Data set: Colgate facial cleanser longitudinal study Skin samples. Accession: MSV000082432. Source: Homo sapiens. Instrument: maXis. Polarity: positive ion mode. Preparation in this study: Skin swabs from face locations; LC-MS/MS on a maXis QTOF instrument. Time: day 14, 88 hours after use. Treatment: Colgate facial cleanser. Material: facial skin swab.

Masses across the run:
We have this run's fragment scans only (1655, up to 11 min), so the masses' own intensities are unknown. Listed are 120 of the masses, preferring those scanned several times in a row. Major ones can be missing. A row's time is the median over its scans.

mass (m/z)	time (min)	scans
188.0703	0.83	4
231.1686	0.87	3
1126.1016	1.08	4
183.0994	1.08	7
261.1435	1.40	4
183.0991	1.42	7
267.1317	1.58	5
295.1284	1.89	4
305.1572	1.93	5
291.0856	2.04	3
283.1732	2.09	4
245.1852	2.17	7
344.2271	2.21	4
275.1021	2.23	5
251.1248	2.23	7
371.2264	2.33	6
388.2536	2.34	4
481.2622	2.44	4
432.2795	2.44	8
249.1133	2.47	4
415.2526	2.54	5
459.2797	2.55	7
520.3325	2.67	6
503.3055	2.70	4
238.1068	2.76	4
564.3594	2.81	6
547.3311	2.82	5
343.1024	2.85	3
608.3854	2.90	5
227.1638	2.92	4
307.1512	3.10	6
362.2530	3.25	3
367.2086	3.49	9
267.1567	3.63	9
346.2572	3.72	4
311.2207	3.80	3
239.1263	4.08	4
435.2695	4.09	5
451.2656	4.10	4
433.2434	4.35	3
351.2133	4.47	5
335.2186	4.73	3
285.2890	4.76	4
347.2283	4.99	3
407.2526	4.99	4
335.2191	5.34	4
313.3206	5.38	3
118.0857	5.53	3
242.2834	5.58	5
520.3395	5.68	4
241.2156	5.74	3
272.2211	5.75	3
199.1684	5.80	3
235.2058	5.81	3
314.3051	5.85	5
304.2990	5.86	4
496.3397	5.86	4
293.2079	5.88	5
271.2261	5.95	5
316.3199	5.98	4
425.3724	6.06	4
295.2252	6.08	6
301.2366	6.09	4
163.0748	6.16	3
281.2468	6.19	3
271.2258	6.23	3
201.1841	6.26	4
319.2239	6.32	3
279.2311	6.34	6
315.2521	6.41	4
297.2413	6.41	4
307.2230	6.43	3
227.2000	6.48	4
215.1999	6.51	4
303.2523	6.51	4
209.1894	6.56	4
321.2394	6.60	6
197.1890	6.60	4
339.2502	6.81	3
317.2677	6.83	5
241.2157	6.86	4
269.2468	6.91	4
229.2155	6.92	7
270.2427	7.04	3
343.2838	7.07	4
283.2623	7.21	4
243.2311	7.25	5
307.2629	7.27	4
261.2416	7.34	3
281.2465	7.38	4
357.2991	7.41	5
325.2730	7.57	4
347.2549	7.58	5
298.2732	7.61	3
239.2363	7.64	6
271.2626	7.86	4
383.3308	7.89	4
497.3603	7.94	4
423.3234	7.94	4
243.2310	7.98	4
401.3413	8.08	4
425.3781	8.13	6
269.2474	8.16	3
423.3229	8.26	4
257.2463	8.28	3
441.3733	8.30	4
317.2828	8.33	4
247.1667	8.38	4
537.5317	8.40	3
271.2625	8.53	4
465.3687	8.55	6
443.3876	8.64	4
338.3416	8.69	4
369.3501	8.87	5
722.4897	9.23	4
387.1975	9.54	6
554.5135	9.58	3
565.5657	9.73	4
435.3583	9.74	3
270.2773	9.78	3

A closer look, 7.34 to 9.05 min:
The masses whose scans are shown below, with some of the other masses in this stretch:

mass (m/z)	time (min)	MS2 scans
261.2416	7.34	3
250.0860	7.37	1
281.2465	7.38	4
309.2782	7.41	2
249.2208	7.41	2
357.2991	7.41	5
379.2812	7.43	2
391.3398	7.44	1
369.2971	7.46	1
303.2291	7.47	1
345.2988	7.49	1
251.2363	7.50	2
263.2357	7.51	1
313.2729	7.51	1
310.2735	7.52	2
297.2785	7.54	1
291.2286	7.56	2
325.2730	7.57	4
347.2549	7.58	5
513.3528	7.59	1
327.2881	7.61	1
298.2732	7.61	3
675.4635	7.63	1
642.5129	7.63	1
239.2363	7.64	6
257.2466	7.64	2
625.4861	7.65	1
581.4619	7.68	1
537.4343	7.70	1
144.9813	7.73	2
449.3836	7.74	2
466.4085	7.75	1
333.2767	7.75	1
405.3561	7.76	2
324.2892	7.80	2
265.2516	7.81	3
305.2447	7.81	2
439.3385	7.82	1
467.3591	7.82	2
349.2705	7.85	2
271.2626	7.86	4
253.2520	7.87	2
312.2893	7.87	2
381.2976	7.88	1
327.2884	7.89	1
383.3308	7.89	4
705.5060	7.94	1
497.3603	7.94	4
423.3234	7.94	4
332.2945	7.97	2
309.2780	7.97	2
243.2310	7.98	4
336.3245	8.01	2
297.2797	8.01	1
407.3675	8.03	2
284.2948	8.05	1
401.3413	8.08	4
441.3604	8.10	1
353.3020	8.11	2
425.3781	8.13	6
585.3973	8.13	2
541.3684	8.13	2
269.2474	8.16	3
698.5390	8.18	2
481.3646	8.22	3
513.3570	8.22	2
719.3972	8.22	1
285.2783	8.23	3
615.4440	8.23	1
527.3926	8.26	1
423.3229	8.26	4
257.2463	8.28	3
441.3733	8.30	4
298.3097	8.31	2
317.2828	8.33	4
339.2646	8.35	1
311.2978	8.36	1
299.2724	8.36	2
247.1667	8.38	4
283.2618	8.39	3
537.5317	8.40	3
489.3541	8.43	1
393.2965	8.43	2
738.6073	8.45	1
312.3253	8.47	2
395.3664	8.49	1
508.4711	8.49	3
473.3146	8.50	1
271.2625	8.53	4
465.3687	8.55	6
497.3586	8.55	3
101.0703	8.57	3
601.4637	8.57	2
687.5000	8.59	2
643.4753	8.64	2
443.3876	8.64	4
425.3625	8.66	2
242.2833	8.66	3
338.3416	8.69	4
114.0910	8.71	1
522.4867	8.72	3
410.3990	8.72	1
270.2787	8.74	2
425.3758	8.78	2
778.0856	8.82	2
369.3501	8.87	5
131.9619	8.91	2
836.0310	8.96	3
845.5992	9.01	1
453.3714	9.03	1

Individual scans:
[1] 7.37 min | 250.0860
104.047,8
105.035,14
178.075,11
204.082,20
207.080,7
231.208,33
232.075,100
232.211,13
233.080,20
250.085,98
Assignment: Ion formula probably C16H12NO2+. A better scan would help confirm this.

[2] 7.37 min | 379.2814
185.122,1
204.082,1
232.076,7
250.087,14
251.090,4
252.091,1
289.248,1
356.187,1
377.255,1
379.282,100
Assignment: Composition C21H40NaO4+; not identified further. This ion alone may not settle the call.

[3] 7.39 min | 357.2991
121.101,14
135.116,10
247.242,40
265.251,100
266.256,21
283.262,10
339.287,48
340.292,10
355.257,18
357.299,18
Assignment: C21H40O4, [M+H]+: MG 18:1 or an isomer (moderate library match). Compound class: monoacylglycerol.
Fragment ions:
  m/z 357.299 C21H41O4+ precursor
  m/z 339.287 C21H39O3+
  m/z 283.262 C18H35O2+
  m/z 265.251 C18H33O+
  m/z 247.242 C18H31+
  m/z 135.116 C10H15+
  m/z 121.101 C9H13+

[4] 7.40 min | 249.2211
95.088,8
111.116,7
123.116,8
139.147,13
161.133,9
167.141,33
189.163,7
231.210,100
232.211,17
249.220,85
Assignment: Likely formula C17H28O ([M+H]+, ion C17H29O+).
Fragment ions:
  m/z 249.220 C17H29O+ precursor
  m/z 231.210 C17H27+
  m/z 189.163 C14H21+
  m/z 161.133 C12H17+
  m/z 139.147 C10H19+
  m/z 123.116 C9H15+
  m/z 111.116 C8H15+

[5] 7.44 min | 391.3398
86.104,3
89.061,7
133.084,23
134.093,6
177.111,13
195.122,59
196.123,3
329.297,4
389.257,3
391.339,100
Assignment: Likely formula C22H46O5 ([M+H]+, ion C22H47O5+). Likely class: Organooxygen compounds. A better scan would help confirm this.
Chance of each structure for C22H46O5 [M+H]+:
  2-[2-[2-(2-tetradecoxyethoxy)ethoxy]ethoxy]ethanol, CCCCCCCCCCCCCCOCCOCCOCCOCCO: 0.47
  none of these: 0.53
Fragment ions:
  m/z 391.339 C22H47O5+ precursor
  m/z 195.122 C8H19O5+

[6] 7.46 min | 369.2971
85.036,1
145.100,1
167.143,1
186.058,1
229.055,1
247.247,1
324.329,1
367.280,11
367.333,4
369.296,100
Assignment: Ion formula probably C22H41O4+. A better scan would help confirm this.

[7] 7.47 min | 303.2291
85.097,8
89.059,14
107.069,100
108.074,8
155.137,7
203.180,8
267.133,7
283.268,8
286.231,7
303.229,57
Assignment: Composition C18H32NaO2+; not identified further. This ion alone may not settle the call. Much of the strong signal is not assigned to this ion.

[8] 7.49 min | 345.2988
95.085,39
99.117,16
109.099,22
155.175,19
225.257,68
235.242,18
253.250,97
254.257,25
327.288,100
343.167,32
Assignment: Likely the lipid MG 17:0 (C20H40O4, [M+H]+).
Fragment ions:
  m/z 327.288 C20H39O3+
  m/z 235.242 C17H31+
  m/z 225.257 C16H33+
  m/z 99.117 C7H15+
  m/z 95.085 C7H11+

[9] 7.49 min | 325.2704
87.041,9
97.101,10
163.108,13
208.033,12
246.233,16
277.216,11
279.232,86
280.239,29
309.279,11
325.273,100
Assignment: Likely formula C20H36O3 ([M+H]+, ion C20H37O3+). A better scan would help confirm this.
Fragment ions:
  m/z 325.273 C20H37O3+ precursor
  m/z 279.232 C18H31O2+
  m/z 277.216 C18H29O2+
  m/z 97.101 C7H13+

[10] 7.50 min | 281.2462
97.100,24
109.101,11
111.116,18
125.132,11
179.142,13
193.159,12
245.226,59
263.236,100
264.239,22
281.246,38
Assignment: Likely formula C18H32O2 ([M+H]+, ion C18H33O2+). Likely class: Fatty Acyls.
Fragment ions:
  m/z 281.246 C18H33O2+ precursor
  m/z 263.236 C18H31O+
  m/z 245.226 C18H29+
  m/z 193.159 C13H21O+
  m/z 179.142 C12H19O+
  m/z 125.132 C9H17+
  m/z 111.116 C8H15+
  m/z 109.101 C8H13+
  m/z 97.100 C7H13+

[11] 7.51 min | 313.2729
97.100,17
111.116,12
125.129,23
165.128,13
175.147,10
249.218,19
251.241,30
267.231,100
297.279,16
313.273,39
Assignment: Ion formula probably C19H37O3+.
Fragment ions:
  m/z 313.273 C19H37O3+ precursor
  m/z 267.231 C17H31O2+
  m/z 165.128 C11H17O+
  m/z 111.116 C8H15+

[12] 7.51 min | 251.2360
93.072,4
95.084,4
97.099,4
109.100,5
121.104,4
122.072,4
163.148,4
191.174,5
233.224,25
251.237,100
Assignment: Likely formula C17H30O ([M+H]+, ion C17H31O+).

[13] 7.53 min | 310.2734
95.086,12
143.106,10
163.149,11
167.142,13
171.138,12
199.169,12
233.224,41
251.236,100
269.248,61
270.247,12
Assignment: Composition C19H36NO2+; not identified further. A better scan would help confirm this.
Fragment ions:
  m/z 269.248 C17H33O2+
  m/z 251.236 C17H31O+
  m/z 233.224 C17H29+
  m/z 199.169 C12H23O2+
  m/z 171.138 C10H19O2+
  m/z 167.142 C11H19O+
  m/z 163.149 C12H19+
  m/z 143.106 C8H15O2+
  m/z 95.086 C7H11+

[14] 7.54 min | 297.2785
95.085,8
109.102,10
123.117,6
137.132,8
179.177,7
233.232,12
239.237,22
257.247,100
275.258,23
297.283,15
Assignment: Likely formula C19H36O2 ([M+H]+, ion C19H37O2+).
Chance of each structure for C19H36O2 [M+H]+:
  prop-2-enyl hexadecanoate, C=CCOC(=O)CCCCCCCCCCCCCCC: 0.15
  cyclopropyl 2-hexyldecanoate, CCCCCCCCC(CCCCCC)C(=O)OC1CC1: 0.08
  cyclopropyl hexadecanoate, CCCCCCCCCCCCCCCC(=O)OC1CC1: 0.07
  none of these: 0.70
Fragment ions:
  m/z 257.247 C16H33O2+
  m/z 239.237 C16H31O+
  m/z 137.132 C10H17+
  m/z 123.117 C9H15+
  m/z 109.102 C8H13+
  m/z 95.085 C7H11+

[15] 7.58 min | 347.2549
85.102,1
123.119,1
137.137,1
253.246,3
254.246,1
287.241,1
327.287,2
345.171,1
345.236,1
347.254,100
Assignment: Elutes with scan 9, and together they fit one molecule, C20H36O3, as [M+H]+ there and [M+Na]+ here. That would make the ion C20H36NaO3+.

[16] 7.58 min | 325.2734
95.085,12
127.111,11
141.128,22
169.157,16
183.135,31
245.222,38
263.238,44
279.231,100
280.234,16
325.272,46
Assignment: Likely formula C20H36O3 ([M+H]+, ion C20H37O3+). A better scan would help confirm this.
Fragment ions:
  m/z 325.272 C20H37O3+ precursor
  m/z 279.231 C18H31O2+
  m/z 263.238 C18H31O+
  m/z 169.157 C11H21O+
  m/z 141.128 C9H17O+
  m/z 127.111 C8H15O+
  m/z 95.085 C7H11+

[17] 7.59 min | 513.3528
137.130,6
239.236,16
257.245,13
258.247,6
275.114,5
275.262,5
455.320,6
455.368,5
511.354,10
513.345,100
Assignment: No confident formula. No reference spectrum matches.

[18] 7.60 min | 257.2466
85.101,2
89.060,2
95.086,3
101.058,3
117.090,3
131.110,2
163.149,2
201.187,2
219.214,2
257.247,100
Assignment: Composition C16H33O2+; not identified further.

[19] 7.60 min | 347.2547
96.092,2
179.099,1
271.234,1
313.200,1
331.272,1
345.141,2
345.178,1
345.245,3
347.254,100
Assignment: Comes out with scan 9, and together they fit one molecule, C20H36O3, as [M+H]+ there and [M+Na]+ here. So this ion is probably C20H36NaO3+.

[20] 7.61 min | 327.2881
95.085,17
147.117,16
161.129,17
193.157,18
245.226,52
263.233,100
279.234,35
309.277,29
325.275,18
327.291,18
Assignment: Composition C20H39O3+; not identified further.

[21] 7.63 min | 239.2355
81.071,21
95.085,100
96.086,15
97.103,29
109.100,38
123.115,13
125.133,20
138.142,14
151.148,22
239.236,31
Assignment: Likely formula C16H32O2 ([M+H-H2O]+, ion C16H31O+). Likely class: Fatty Acyls. A better scan would help confirm this.
Fragment ions:
  m/z 239.236 C16H31O+ precursor
  m/z 151.148 C11H19+
  m/z 125.133 C9H17+
  m/z 123.115 C9H15+
  m/z 109.100 C8H13+
  m/z 95.085 C7H11+

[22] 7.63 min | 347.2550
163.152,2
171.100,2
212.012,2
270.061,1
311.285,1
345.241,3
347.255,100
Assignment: Elutes with scan 9, and together they fit one molecule, C20H36O3, as [M+H]+ there and [M+Na]+ here. The ion is then C20H36NaO3+.

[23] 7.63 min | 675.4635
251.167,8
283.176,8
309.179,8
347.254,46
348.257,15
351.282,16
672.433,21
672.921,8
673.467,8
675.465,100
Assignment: Ion formula probably C34H68NaO11+. This ion alone may not settle the call.

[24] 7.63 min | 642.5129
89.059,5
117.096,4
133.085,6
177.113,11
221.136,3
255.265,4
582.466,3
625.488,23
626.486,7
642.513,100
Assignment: Composition C33H72NO10+; not identified further. Likely class: Organooxygen compounds. A better scan would help confirm this.
Fragment ions:
  m/z 642.513 C33H72NO10+ precursor
  m/z 626.486 C32H68NO10+
  m/z 625.488 C33H69O10+
  m/z 177.113 C8H17O4+
  m/z 133.085 C6H13O3+
  m/z 89.059 C4H9O2+

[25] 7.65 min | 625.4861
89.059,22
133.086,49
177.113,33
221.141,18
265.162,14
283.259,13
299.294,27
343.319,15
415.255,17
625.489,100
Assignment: Tentatively CCCCCCCCCCCCCCCOCCOCCOCCOCCOCCOCCOCCOCCOCCO or a related isomer (C33H68O10, [M+H]+). Likely class: Organooxygen compounds.
Chance of each structure for C33H68O10 [M+H]+:
  CCCCCCCCCCCCCCCOCCOCCOCCOCCOCCOCCOCCOCCOCCO: 0.34
  none of these: 0.66
Fragment ions:
  m/z 625.489 C33H69O10+ precursor
  m/z 415.255 C18H39O10+
  m/z 343.319 C21H43O3+
  m/z 299.294 C19H39O2+
  m/z 177.113 C8H17O4+
  m/z 133.086 C6H13O3+
  m/z 89.059 C4H9O2+

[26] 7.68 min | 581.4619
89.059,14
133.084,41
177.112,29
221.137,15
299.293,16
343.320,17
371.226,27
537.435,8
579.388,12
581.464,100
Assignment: Likely formula C31H64O9 ([M+H]+, ion C31H65O9+). Likely class: Organooxygen compounds.
Chance of each structure for C31H64O9 [M+H]+:
  CCCCCCCCCCCCCCCOCCOCCOCCOCCOCCOCCOCCOCCO: 0.28
  none of these: 0.72
Fragment ions:
  m/z 581.464 C31H65O9+ precursor
  m/z 537.435 C29H61O8+
  m/z 371.226 C16H35O9+
  m/z 343.320 C21H43O3+
  m/z 299.293 C19H39O2+

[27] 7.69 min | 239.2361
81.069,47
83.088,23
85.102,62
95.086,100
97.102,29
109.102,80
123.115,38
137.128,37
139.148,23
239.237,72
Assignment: Likely formula C16H32O2 ([M+H-H2O]+, ion C16H31O+). Likely class: Fatty Acyls. A better scan would help confirm this.
Fragment ions:
  m/z 239.237 C16H31O+ precursor
  m/z 139.148 C10H19+
  m/z 109.102 C8H13+
  m/z 97.102 C7H13+
  m/z 95.086 C7H11+
  m/z 85.102 C6H13+
  m/z 81.069 C6H9+

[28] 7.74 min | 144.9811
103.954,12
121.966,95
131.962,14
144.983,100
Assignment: Likely inorganic or metal-containing ion.

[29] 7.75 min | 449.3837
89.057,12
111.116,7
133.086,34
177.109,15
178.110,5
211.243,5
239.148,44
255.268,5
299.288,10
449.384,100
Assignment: Likely formula C25H52O6 ([M+H]+, ion C25H53O6+). A better scan would help confirm this.
Chance of each structure for C25H52O6 [M+H]+:
  CCCCCCCCCCCCCCCOCCOCCOCCOCCOCCO: 0.32
  CCCCCCCCOCCOCCOCCOCCOCCOCCCCCCC: 0.05
  CCCCCCCCCCOCCOCCOCCOCCOCCOCCCCC: 0.05
  none of these: 0.58
Fragment ions:
  m/z 449.384 C25H53O6+ precursor
  m/z 255.268 C17H35O+
  m/z 239.148 C10H23O6+
  m/z 211.243 C15H31+
  m/z 111.116 C8H15+

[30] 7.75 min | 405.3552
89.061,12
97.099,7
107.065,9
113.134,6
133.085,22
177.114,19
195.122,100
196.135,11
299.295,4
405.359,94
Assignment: Tentatively 2-[2-[2-(2-pentadecoxyethoxy)ethoxy]ethoxy]ethanol, CCCCCCCCCCCCCCCOCCOCCOCCOCCO or a related isomer (C23H48O5, [M+H]+). Likely class: Organooxygen compounds. A better scan would help confirm this.
Fragment ions:
  m/z 405.359 C23H49O5+ precursor
  m/z 299.295 C19H39O2+
  m/z 195.122 C8H19O5+
  m/z 113.134 C8H17+

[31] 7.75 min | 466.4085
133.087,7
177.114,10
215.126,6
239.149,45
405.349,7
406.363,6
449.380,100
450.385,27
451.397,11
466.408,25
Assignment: Comes out with scan 29, and the two masses fit one molecule, C25H52O6, as [M+H]+ there and [M+NH4]+ here. Tentatively CCCCCCCCCCCCCCCOCCOCCOCCOCCOCCO or a related isomer (C25H52O6, [M+NH4]+). Likely class: Organooxygen compounds.
Fragment ions:
  m/z 466.408 C25H56NO6+ precursor
  m/z 449.380 C25H53O6+
  m/z 239.149 C10H23O6+
  m/z 215.126 C11H19O4+

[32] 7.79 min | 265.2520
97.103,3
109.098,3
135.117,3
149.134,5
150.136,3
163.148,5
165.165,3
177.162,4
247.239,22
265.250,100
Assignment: Composition C18H33O+; not identified further.

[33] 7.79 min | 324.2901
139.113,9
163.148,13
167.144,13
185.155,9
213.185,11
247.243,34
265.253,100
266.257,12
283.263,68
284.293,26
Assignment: Ion formula probably C20H38NO2+.
Fragment ions:
  m/z 283.263 C18H35O2+
  m/z 265.253 C18H33O+
  m/z 247.243 C18H31+
  m/z 213.185 C13H25O2+
  m/z 167.144 C11H19O+
  m/z 163.148 C12H19+

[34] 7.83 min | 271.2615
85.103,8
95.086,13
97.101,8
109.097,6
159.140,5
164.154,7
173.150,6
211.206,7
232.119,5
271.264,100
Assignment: Likely formula C17H34O2 ([M+H]+, ion C17H35O2+).

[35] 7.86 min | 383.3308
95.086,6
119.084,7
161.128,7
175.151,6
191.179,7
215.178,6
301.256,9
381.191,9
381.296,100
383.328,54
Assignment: Ion formula probably C27H43O+. Much of the strong signal is not assigned to this ion.

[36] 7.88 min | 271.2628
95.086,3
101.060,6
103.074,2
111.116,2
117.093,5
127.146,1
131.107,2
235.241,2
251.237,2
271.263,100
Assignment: Composition C17H35O2+; not identified further.

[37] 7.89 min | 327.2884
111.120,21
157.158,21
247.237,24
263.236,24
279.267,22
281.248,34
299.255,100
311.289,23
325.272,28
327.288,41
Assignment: Likely formula C20H38O3 ([M+H]+, ion C20H39O3+).

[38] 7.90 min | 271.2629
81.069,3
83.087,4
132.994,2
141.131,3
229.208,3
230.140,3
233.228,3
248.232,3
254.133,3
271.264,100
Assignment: Likely formula C17H34O2 ([M+H]+, ion C17H35O2+).

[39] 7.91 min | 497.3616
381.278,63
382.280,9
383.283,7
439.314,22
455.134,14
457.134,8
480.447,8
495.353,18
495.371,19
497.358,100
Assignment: Composition C30H50NaO4+; not identified further. A better scan would help confirm this.

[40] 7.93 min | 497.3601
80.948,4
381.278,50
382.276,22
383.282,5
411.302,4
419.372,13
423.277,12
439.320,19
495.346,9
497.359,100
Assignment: Composition C30H50NaO4+; not identified further. A better scan would help confirm this.

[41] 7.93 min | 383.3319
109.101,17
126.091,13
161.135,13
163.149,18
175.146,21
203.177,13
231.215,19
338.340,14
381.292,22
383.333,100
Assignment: Ion formula probably C27H43O+. A better scan would help confirm this.

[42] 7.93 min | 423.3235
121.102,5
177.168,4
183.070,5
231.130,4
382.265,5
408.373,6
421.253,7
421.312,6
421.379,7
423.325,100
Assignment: Composition C27H44NaO2+; not identified further. This ion alone may not settle the call.

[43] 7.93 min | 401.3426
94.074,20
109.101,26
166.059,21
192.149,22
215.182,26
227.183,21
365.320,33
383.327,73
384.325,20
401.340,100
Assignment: Ion formula probably C27H45O2+. Much of the strong signal is not assigned to this ion.

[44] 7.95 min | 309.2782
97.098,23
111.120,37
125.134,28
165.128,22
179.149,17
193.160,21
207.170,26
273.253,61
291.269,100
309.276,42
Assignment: Composition C20H37O2+; not identified further.

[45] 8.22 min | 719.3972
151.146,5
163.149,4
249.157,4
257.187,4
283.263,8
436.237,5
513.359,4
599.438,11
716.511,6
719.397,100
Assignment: Low-mass fragments fit 163.149 C12H19+. No confident formula. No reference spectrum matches.

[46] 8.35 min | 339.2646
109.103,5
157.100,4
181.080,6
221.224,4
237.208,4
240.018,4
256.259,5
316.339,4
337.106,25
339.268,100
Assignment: Composition C22H36NaO+; not identified further. This ion alone may not settle the call.

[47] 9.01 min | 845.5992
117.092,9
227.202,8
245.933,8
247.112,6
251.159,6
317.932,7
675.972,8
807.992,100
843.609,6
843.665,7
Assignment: Ion formula probably C44H86NaO13+. This ion alone may not settle the call.

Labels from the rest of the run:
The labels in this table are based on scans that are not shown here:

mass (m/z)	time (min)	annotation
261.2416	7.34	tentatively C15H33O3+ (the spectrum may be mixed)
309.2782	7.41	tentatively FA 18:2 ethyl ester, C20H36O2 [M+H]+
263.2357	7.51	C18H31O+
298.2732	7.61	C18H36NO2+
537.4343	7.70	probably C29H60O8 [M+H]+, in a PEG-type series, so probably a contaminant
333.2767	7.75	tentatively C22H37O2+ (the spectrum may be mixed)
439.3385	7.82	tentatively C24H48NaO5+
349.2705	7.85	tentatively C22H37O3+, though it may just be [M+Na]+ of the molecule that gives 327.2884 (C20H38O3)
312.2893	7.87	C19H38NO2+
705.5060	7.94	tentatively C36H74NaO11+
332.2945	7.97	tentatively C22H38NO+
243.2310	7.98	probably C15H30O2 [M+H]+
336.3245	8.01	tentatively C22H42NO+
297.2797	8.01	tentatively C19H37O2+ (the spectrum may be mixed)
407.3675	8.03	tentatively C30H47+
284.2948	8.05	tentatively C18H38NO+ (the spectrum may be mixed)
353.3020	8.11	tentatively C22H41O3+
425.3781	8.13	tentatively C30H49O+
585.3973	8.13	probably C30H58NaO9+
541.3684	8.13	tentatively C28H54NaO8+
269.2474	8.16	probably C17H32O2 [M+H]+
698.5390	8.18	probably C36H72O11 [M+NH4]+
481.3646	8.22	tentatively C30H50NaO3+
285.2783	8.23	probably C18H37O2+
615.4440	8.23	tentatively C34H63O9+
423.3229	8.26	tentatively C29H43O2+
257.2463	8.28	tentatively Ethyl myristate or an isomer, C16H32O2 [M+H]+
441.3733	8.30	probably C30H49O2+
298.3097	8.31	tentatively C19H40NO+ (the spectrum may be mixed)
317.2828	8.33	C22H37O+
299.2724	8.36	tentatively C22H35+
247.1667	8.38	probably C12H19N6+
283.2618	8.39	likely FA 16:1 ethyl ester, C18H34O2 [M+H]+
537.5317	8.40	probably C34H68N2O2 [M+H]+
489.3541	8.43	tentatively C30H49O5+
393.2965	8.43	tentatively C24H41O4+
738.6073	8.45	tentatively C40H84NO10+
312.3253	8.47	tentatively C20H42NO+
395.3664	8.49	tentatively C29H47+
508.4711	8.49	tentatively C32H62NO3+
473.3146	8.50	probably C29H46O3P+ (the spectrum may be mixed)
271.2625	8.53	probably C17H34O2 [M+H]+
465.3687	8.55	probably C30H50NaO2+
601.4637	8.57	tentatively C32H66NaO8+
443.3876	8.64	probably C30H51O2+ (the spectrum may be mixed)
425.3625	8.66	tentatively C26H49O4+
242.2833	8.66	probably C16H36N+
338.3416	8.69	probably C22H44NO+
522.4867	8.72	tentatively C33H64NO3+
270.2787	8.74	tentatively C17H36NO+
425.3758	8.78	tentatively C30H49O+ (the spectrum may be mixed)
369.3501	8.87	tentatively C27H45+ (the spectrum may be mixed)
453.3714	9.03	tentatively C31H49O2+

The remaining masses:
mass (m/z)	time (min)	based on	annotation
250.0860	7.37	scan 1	tentatively C16H12NO2+
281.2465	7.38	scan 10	probably C18H32O2 [M+H]+
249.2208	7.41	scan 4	probably C17H28O [M+H]+
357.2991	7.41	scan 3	tentatively MG 18:1 or an isomer, C21H40O4 [M+H]+
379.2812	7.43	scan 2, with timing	probably [M+Na]+ of the molecule that gives 357.2991 (tentatively MG 18:1 or an isomer)
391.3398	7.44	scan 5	probably C22H46O5 [M+H]+
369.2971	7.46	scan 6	tentatively C22H41O4+
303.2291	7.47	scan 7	probably C18H32NaO2+ (the spectrum may be mixed)
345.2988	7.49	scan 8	likely MG 17:0, C20H40O4 [M+H]+
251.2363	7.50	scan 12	probably C17H30O [M+H]+
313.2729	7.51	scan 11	tentatively C19H37O3+
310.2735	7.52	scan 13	probably C19H36NO2+
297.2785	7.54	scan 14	probably C19H36O2 [M+H]+
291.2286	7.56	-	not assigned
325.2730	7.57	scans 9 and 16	probably C20H36O3 [M+H]+
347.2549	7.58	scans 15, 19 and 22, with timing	probably [M+Na]+ of the molecule that gives 325.2730 (C20H36O3)
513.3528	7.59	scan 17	not assigned
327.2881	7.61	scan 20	probably C20H39O3+
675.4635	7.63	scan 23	tentatively C34H68NaO11+
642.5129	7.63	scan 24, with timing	probably [M+NH4]+ of the molecule that gives 625.4861 (tentatively CCCCCCCCCCCCCCCOCCOCCOCCOCCOCCOCCOCCOCCOCCO or an isomer), usually a lab contaminant
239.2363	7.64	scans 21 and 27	probably C16H32O2 [M+H-H2O]+
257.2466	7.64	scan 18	probably C16H33O2+
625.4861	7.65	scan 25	tentatively CCCCCCCCCCCCCCCOCCOCCOCCOCCOCCOCCOCCOCCOCCO or an isomer, C33H68O10 [M+H]+, usually a lab contaminant
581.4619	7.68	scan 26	probably C31H64O9 [M+H]+, in a PEG-type series, so probably a contaminant
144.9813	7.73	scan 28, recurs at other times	probably an inorganic or metal-containing ion (perhaps background, or a peak's tail)
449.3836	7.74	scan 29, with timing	probably [M+H]+ of the molecule that gives 466.4085 (tentatively CCCCCCCCCCCCCCCOCCOCCOCCOCCOCCO or an isomer), usually a lab contaminant
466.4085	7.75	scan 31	tentatively CCCCCCCCCCCCCCCOCCOCCOCCOCCOCCO or an isomer, C25H52O6 [M+NH4]+, usually a lab contaminant
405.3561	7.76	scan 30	tentatively 2-[2-[2-(2-pentadecoxyethoxy)ethoxy]ethoxy]ethanol or an isomer, C23H48O5 [M+H]+, usually a lab contaminant
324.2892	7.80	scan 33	tentatively C20H38NO2+
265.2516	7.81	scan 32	probably C18H33O+
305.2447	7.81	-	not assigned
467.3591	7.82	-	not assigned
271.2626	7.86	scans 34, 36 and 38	probably C17H34O2 [M+H]+
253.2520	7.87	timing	probably [M+H-H2O]+ of the molecule that gives 271.2626 (C17H34O2)
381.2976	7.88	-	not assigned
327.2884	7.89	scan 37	probably C20H38O3 [M+H]+
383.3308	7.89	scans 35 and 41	tentatively C27H43O+ (the spectrum may be mixed)
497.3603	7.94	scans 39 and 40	probably C30H50NaO4+
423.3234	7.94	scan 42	probably C27H44NaO2+
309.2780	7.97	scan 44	probably C20H37O2+
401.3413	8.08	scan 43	tentatively C27H45O2+ (the spectrum may be mixed)
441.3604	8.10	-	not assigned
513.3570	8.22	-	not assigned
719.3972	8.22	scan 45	not assigned
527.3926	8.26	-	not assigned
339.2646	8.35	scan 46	probably C22H36NaO+
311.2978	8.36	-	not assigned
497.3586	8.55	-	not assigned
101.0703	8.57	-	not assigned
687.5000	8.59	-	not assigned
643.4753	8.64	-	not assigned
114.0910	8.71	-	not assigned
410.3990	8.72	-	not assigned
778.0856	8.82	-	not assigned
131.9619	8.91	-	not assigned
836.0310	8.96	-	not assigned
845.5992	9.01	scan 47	tentatively C44H86NaO13+

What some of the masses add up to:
- At 7.41 min, 2 masses probably come from one molecule, tentatively MG 18:1 or an isomer (C21H40O4): 357.2991 [M+H]+ and 379.2812 [M+Na]+.
- At 7.57 min, 2 masses probably come from one molecule, C20H36O3: 325.2730 [M+H]+ and 347.2549 [M+Na]+.
- At 7.65 min, 2 masses probably come from one molecule, tentatively CCCCCCCCCCCCCCCOCCOCCOCCOCCOCCOCCOCCOCCOCCO or an isomer (C33H68O10), usually a lab contaminant: 625.4861 [M+H]+ and 642.5129 [M+NH4]+.
- At 7.75 min, 2 masses probably come from one molecule, tentatively CCCCCCCCCCCCCCCOCCOCCOCCOCCOCCO or an isomer (C25H52O6), usually a lab contaminant: 466.4085 [M+NH4]+ and 449.3836 [M+H]+.
- At 7.86 min, 2 masses probably come from one molecule, C17H34O2: 271.2626 [M+H]+ and 253.2520 [M+H-H2O]+.